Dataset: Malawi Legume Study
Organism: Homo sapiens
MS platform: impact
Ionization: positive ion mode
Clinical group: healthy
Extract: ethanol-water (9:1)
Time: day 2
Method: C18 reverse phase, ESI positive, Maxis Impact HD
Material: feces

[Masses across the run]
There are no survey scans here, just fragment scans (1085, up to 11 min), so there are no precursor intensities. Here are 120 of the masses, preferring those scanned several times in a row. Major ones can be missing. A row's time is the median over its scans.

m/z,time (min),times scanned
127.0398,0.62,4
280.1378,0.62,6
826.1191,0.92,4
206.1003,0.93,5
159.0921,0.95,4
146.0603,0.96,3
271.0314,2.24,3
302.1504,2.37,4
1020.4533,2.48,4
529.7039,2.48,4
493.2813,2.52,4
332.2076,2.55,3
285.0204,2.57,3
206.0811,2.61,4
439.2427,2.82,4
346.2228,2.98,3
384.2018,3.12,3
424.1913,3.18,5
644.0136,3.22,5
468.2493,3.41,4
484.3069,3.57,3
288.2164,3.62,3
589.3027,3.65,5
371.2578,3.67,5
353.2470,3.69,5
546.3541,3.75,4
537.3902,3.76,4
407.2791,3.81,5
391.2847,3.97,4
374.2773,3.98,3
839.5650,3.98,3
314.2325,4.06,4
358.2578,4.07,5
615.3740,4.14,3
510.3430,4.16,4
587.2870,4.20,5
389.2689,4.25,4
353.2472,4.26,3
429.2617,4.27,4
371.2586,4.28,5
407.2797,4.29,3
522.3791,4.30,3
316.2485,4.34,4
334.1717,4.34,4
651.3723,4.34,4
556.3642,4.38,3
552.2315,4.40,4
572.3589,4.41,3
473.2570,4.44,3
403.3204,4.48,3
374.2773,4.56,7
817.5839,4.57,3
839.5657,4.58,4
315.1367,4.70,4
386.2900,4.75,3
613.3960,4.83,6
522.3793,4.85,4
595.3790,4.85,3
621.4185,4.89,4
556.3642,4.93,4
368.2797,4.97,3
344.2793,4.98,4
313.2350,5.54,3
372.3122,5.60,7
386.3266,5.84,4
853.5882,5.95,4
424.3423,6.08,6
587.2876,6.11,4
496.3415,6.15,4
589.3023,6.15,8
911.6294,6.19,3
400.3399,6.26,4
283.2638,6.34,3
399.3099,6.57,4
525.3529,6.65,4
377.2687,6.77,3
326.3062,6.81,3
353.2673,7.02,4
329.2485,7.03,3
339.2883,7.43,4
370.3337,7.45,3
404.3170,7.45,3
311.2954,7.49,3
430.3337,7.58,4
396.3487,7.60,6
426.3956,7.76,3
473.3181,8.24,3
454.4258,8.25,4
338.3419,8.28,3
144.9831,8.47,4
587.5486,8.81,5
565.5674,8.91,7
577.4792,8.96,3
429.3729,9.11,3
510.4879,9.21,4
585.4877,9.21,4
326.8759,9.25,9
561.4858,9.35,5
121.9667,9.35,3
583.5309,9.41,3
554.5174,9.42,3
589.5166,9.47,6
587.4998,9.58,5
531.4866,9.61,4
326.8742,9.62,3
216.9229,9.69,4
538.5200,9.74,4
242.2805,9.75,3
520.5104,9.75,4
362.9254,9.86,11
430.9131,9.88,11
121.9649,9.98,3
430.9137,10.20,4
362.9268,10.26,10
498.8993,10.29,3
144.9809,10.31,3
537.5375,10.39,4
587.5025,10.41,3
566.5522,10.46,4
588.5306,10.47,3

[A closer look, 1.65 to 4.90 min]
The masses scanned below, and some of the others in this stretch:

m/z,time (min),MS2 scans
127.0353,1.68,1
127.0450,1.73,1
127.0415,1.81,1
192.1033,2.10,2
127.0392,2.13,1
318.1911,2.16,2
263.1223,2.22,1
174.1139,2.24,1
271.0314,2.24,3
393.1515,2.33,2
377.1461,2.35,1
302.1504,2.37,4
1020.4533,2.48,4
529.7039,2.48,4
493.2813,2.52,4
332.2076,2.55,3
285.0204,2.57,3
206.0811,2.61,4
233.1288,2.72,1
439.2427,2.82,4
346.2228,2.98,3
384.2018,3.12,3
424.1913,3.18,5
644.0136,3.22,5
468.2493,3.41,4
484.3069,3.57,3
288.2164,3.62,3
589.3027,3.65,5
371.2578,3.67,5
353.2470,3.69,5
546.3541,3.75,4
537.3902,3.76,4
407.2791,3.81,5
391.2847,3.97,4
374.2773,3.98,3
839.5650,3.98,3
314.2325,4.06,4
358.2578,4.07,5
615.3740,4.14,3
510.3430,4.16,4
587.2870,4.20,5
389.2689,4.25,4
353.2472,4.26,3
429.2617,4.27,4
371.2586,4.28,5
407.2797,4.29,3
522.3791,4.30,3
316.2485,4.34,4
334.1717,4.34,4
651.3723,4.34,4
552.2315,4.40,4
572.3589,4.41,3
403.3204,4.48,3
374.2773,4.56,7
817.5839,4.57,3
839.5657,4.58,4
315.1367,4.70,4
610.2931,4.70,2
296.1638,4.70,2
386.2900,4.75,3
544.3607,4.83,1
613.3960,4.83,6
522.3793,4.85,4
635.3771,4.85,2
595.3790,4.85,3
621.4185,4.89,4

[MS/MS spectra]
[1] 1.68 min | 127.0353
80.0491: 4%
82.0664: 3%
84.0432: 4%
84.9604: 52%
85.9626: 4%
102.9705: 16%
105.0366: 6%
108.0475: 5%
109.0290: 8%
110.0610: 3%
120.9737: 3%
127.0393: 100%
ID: Likely inorganic or metal-containing ion. Confidence 0.80.

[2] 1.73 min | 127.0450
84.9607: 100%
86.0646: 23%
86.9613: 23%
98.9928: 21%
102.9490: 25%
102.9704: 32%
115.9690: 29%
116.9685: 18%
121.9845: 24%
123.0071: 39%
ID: Likely inorganic or metal-containing ion. This scan alone may not settle the call. Confidence 0.63.

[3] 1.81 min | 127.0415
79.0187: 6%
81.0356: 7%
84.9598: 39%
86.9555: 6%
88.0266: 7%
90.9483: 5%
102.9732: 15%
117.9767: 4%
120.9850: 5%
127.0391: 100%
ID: Likely inorganic or metal-containing ion. Confidence 0.80.

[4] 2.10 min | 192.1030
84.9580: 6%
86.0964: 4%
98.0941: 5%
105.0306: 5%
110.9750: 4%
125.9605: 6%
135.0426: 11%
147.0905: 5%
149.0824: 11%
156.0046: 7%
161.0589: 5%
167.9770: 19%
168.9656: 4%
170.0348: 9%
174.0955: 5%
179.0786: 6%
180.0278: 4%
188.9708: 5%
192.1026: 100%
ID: Tentative composition C11H14NO2+. This scan alone may not settle the call.

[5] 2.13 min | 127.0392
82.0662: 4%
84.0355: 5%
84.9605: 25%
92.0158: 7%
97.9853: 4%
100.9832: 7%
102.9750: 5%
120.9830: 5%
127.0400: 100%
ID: Tentative composition C6H7O3+. This scan alone may not settle the call.

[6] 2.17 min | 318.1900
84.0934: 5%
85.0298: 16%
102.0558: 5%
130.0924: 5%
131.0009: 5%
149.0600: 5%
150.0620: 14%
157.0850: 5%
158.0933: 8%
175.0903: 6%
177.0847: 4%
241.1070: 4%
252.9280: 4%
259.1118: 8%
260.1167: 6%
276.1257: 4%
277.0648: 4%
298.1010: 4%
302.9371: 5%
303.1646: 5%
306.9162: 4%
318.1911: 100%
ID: Composition C15H28NO6+; not identified further. This scan alone may not settle the call.

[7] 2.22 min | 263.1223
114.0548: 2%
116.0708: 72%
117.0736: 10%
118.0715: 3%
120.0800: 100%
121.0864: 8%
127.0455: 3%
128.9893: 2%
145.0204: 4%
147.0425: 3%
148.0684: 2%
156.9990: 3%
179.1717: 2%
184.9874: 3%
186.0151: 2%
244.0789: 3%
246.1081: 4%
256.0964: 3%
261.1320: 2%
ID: Fragments with one fitting formula: 121.0864 C5H13O3+, 116.0708 C5H10NO2+. Formula: undetermined. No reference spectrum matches.

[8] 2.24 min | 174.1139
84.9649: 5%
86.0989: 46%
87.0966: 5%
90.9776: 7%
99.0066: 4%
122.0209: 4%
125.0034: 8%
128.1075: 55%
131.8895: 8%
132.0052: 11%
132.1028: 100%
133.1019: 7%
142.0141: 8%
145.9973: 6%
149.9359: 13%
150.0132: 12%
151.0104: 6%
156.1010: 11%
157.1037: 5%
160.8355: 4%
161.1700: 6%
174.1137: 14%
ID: Mass differences fit C2H2O to 132.1028, CH2O2 to 128.1075. Fragments with one fitting formula: 133.1019 C10H13+, 132.1028 C6H14NO2+. Formula: undetermined. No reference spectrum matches.

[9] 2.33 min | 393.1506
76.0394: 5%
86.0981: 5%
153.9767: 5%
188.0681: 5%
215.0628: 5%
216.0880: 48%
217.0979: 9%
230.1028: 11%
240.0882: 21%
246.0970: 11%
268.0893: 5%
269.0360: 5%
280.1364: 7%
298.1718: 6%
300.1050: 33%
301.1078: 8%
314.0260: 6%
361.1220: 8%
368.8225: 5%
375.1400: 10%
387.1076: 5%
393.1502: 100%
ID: Tentative composition C16H21N6O6+. This scan alone may not settle the call. Confidence 0.72.
Assigned peaks: m/z 76.0394 C2H6NO2+ | m/z 188.0681 C6H10N3O4+ | m/z 217.0979 C12H13N2O2+ (C4H8N4O4 lost) | m/z 230.1028 C10H16NO5+ (C6H5N5O lost) | m/z 246.0970 C10H16NO6+ (C6H5N5 lost) | m/z 393.1502 precursor
Chance of each structure for C16H20N6O6 [M+H]+: COC(=O)NC(C(=O)OC)C(O)Cc1c(C)nc2n(C)c3nc[nH]c3c(=O)n12, p=0.31 | something else, p=0.69

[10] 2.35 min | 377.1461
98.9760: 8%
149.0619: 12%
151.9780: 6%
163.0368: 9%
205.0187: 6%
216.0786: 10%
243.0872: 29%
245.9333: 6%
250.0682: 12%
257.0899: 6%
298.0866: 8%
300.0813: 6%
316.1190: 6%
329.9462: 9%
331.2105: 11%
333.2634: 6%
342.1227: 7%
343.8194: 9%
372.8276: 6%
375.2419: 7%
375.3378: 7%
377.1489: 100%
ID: [M+H]+ of C17H20N4O6; best candidate, uncertain: Riboflavin, Cc1cc2nc3c(=O)[nH]c(=O)nc-3n(CC(O)C(O)C(O)CO)c2cc1C.

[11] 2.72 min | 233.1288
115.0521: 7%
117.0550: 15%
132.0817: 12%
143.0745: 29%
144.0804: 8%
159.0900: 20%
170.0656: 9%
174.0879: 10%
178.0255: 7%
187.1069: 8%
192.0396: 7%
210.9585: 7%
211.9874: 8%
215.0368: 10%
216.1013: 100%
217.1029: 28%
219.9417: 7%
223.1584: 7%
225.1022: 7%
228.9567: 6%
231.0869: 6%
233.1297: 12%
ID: Composition C13H17N2O2+; not identified further. This scan alone may not settle the call. Confidence 0.96.
Assigned peaks: m/z 132.0817 C9H10N+ (C4H7NO2 lost) | m/z 216.1013 C13H14NO2+ (NH3 lost) | m/z 233.1297 precursor
Chance of each structure for C13H16N2O2 [M+H]+: Tryptophan ethyl ester, CCOC(=O)C(N)Cc1c[nH]c2ccccc12, p=0.12 | something else, p=0.88

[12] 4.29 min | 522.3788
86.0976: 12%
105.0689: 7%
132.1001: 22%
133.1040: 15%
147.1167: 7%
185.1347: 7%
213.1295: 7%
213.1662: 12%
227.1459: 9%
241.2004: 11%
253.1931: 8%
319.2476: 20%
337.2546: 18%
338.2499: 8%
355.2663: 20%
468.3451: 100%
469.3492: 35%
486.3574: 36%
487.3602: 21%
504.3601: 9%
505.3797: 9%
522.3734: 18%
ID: C30H52NO6+; most likely C30H51NO6 as [M+H]+. No structure assigned. Confidence 0.77.
Assigned peaks: m/z 86.0976 C5H12N+ | m/z 147.1167 C11H15+ | m/z 319.2476 C17H35O5+ | m/z 468.3451 C27H48O6+• | m/z 486.3574 C30H48NO4+ (2 H2O lost)
Chance of each structure for C30H51NO6 [M+H]+: CC(CCC(=O)NCCCCCC(=O)O)C1CCC2C3C(O)CC4CC(O)CCC4(C)C3CC(O)C12C, p=0.14 | COC(=O)C(NC(=O)CCC(C)C1CCC2C3C(O)CC4CC(O)CCC4(C)C3CC(O)C12C)C(C)C, p=0.11 | CCOC(=O)CCCNC(=O)CCC(C)C1CCC2C3C(O)CC4CC(O)CCC4(C)C3CC(O)C12C, p=0.06 | Ile-CA, CCC(C)C(NC(=O)CCC(C)C1CCC2C3C(O)CC4CC(O)CCC4(C)C3CC(O)C12C)C(=O)O, p=0.03 | something else, p=0.66

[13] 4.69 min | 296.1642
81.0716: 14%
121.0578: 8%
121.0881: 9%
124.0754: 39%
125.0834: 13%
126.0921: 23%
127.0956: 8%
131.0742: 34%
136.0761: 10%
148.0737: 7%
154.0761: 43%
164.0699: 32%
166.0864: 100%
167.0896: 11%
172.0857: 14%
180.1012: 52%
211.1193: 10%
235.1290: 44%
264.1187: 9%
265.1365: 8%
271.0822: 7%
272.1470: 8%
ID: Tentative composition C19H22NO2+.

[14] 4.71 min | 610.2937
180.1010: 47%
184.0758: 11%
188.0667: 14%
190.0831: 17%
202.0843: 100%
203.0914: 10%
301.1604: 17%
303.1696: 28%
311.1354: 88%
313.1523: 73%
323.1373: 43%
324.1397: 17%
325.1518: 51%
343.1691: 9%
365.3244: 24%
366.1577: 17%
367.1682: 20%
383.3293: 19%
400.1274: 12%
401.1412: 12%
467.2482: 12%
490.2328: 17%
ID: Formula: undetermined. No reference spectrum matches.

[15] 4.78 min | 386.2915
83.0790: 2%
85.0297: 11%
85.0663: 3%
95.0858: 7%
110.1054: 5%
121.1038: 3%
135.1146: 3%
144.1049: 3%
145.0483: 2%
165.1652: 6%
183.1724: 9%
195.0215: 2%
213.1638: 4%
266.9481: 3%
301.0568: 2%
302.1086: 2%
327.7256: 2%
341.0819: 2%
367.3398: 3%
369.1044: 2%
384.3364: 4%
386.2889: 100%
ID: Composition C21H40NO5+; not identified further. This scan alone may not settle the call.

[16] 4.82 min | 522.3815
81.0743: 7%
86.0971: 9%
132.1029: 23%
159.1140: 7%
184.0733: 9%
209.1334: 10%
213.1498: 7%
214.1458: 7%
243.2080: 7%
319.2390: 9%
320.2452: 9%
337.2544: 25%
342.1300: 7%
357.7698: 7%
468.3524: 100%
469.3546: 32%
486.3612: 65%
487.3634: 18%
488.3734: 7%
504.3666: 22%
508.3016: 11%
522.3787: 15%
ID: Composition C30H52NO6+; not identified further. This scan alone may not settle the call.

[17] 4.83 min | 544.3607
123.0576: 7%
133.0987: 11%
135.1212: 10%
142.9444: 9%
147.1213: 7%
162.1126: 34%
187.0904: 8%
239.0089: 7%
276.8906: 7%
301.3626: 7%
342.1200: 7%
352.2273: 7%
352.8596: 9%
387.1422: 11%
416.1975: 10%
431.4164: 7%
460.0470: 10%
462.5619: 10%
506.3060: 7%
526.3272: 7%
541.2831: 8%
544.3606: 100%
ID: Composition C30H51NNaO6+; not identified further. Another ion of the same compound would help confirm this.

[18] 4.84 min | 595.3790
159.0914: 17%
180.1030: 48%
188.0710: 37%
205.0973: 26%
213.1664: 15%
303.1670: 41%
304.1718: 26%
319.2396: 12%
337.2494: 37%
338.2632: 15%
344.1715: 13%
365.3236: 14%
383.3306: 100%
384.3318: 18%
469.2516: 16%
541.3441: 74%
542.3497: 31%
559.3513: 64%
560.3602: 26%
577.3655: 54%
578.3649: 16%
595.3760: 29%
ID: Fragments with one fitting formula: 159.0914 C10H11N2+. Commonly read as 159.0914 (tryptophan immonium), though other structures fit. Formula: undetermined. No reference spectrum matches.

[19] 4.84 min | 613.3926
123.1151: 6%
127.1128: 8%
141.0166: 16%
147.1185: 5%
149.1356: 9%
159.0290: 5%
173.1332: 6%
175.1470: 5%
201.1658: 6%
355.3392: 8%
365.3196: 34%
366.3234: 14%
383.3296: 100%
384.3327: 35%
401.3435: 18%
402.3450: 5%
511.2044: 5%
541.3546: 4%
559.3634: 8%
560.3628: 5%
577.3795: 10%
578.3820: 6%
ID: Composition C33H57O10+; not identified further. This scan alone may not settle the call.

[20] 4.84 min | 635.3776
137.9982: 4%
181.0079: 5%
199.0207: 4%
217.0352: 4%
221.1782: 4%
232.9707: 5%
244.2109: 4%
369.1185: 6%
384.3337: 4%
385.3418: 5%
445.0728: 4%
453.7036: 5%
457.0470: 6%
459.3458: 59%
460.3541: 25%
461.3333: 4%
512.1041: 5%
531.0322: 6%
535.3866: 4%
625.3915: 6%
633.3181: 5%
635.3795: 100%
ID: C33H56NaO10+; most likely C33H56O10 as [M+Na]+. No structure assigned. Confidence 0.77.
Assigned peaks: m/z 217.0352 C8H9O7+ | m/z 459.3458 C27H48NaO4+ (C6H8O6 lost) | m/z 635.3795 precursor

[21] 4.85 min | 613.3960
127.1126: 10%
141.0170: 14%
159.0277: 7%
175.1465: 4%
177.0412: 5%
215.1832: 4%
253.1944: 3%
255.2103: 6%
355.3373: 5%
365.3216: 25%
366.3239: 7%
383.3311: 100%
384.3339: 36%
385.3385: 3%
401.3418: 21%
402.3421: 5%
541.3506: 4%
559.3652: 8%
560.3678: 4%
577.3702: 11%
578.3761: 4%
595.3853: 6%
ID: Appears at about the same time as scan 20, and together they fit one molecule, C33H56O10, as [M+Na]+ there and [M+H]+ here. That would make the ion C33H57O10+.
Assigned peaks: m/z 127.1126 C8H15O+ | m/z 255.2103 C19H27+ | m/z 355.3373 C26H43+ | m/z 383.3311 C27H43O+ | m/z 401.3418 C27H45O2+ | m/z 559.3652 C33H51O7+ (3 H2O lost) | m/z 595.3853 C33H55O9+ (H2O lost)
Chance of each structure for C33H56O10 [M+H]+: cholestane-3,7,12,25-tetrol-3-glucuronide, CC(CCCC(C)(C)O)C1CCC2C3C(O)CC4CC(OC5OC(C(=O)O)C(O)C(O)C5O)CCC4(C)C3CC(O)C12C, p=0.31 | CC(C)CC(CC(C)C1CCC2C3C(O)CC4CC(O)CCC4(C)C3CC(O)C12C)OC1OC(C(=O)O)C(O)C(O)C1O, p=0.03 | something else, p=0.66

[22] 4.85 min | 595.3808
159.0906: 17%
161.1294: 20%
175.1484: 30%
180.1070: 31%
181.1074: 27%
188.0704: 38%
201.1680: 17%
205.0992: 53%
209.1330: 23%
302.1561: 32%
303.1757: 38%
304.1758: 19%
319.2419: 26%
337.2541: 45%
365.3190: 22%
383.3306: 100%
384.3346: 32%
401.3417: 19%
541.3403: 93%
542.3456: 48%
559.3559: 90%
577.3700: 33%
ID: Tentative composition C33H55O9+. This scan alone may not settle the call.

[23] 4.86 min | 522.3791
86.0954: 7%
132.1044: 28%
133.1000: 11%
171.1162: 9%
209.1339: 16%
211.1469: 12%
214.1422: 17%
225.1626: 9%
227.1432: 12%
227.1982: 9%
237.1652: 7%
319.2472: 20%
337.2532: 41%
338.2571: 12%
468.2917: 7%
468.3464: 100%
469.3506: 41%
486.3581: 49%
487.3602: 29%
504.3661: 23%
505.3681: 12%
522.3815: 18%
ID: Composition C30H52NO6+; not identified further. This scan alone may not settle the call.

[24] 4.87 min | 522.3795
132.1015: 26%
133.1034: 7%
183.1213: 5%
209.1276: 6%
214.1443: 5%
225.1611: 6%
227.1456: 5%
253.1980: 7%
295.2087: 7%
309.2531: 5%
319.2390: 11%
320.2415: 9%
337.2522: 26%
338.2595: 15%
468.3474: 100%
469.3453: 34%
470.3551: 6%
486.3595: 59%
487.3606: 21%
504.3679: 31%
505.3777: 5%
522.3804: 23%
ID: Tentative composition C30H52NO6+. This scan alone may not settle the call. Confidence 0.87.
Assigned peaks: m/z 132.1015 C6H14NO2+ | m/z 214.1443 C11H20NO3+ | m/z 468.3474 C30H46NO3+ (3 H2O lost) | m/z 486.3595 C30H48NO4+ (2 H2O lost) | m/z 504.3679 C30H50NO5+ (H2O lost) | m/z 522.3804 precursor
Chance of each structure for C30H51NO6 [M+H]+: CC(CCC(=O)NCCCCCC(=O)O)C1CCC2C3C(O)CC4CC(O)CCC4(C)C3CC(O)C12C, p=0.16 | CCOC(=O)CCCNC(=O)CCC(C)C1CCC2C3C(O)CC4CC(O)CCC4(C)C3CC(O)C12C, p=0.13 | COC(=O)C(NC(=O)CCC(C)C1CCC2C3C(O)CC4CC(O)CCC4(C)C3CC(O)C12C)C(C)C, p=0.09 | something else, p=0.62

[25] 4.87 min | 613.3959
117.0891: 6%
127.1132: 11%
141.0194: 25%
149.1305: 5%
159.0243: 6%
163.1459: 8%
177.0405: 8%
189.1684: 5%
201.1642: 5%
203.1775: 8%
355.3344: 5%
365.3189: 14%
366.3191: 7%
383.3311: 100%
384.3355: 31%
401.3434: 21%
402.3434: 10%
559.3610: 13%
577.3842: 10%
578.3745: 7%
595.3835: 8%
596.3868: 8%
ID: Comes out with scan 20, and together they fit one molecule, C33H56O10, as [M+Na]+ there and [M+H]+ here. [M+H]+ of C33H56O10; a weak lead is cholestane-3,7,12,25-tetrol-3-glucuronide, CC(CCCC(C)(C)O)C1CCC2C3C(O)CC4CC(OC5OC(C(=O)O)C(O)C(O)C5O)CCC4(C)C3CC(O)C12C or something close to it. This scan alone may not settle the call. Confidence 0.50.
Assigned peaks: m/z 141.0194 C6H5O4+ | m/z 177.0405 C6H9O6+ | m/z 201.1642 C15H21+ | m/z 383.3311 C27H43O+ | m/z 401.3434 C27H45O2+ | m/z 595.3835 C33H55O9+ (H2O lost)
Chance of each structure for C33H56O10 [M+H]+: cholestane-3,7,12,25-tetrol-3-glucuronide, CC(CCCC(C)(C)O)C1CCC2C3C(O)CC4CC(OC5OC(C(=O)O)C(O)C(O)C5O)CCC4(C)C3CC(O)C12C, p=0.32 | CC(C)C(O)CCC(C)C1CCC2C3C(O)CC4CC(OC5OC(C(=O)O)C(O)C(O)C5O)CCC4(C)C3CC(O)C12C (in silico), p=0.05 | something else, p=0.63

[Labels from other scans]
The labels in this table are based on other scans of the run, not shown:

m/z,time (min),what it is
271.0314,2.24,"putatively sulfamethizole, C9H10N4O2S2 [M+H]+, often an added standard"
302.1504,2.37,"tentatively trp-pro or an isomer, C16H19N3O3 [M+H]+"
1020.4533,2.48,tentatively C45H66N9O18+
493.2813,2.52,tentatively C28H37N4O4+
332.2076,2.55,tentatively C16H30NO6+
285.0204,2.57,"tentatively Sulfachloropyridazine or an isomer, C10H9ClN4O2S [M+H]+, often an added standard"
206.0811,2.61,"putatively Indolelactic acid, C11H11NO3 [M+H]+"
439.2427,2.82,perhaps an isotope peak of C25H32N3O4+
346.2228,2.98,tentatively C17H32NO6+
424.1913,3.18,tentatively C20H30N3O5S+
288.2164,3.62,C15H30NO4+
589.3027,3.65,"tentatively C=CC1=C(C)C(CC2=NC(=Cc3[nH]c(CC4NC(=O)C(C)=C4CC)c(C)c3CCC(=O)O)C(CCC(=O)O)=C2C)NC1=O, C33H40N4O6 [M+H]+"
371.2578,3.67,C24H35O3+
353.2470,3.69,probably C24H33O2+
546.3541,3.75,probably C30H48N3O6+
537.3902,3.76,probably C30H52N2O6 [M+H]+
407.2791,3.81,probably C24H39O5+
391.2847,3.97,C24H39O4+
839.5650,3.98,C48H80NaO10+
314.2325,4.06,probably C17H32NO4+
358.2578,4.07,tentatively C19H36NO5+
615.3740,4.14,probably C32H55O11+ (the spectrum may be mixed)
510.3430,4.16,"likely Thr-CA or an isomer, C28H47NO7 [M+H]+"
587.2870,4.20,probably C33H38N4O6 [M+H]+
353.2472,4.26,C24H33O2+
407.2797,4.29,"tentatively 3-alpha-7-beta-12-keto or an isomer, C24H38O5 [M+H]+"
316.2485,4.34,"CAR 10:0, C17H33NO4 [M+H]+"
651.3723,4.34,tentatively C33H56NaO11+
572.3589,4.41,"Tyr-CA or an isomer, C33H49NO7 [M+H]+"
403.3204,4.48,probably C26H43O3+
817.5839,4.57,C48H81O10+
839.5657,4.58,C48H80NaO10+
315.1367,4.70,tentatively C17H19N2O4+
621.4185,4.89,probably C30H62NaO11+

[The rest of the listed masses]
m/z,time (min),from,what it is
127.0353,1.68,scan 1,probably an inorganic or metal-containing ion
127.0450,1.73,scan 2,probably an inorganic or metal-containing ion
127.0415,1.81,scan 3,probably an inorganic or metal-containing ion
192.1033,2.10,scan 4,tentatively C11H14NO2+
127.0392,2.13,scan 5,tentatively C6H7O3+
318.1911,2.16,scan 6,probably C15H28NO6+
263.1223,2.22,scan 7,unknown
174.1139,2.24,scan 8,unknown
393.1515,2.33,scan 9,tentatively C16H21N6O6+
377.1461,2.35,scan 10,"tentatively Riboflavin, C17H20N4O6 [M+H]+"
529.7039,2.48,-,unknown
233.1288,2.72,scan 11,probably C13H17N2O2+
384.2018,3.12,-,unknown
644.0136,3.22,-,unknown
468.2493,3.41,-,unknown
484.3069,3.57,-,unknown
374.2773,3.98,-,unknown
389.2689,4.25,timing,probably [M+H-H2O]+ of the molecule that gives 407.2797 (tentatively 3-alpha-7-beta-12-keto or an isomer)
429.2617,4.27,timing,probably [M+Na]+ of the molecule that gives 407.2797 (tentatively 3-alpha-7-beta-12-keto or an isomer)
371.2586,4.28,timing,probably [M+H-2H2O]+ of the molecule that gives 407.2797 (tentatively 3-alpha-7-beta-12-keto or an isomer)
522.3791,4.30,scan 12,probably C30H51NO6 [M+H]+
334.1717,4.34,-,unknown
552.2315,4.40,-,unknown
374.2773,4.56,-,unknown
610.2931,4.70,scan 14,unknown
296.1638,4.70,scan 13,tentatively C19H22NO2+
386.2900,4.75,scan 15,probably C21H40NO5+
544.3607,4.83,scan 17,probably C30H51NNaO6+
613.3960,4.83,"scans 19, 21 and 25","tentatively cholestane-3,7,12,25-tetrol-3-glucuronide or an isomer, C33H56O10 [M+H]+"
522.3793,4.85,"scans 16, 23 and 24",probably C30H52NO6+
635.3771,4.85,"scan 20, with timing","probably [M+Na]+ of the molecule that gives 613.3960 (tentatively cholestane-3,7,12,25-tetrol-3-glucuronide or an isomer)"
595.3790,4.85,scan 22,tentatively C33H55O9+

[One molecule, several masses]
- At 4.29 min, 4 masses probably come from one molecule, tentatively 3-alpha-7-beta-12-keto or an isomer (C24H38O5): 407.2797 [M+H]+, 429.2617 [M+Na]+, 389.2689 [M+H-H2O]+ and 371.2586 [M+H-2H2O]+.
- At 4.83 min, 2 masses probably come from one molecule, tentatively cholestane-3,7,12,25-tetrol-3-glucuronide or an isomer (C33H56O10): 613.3960 [M+H]+ and 635.3771 [M+Na]+.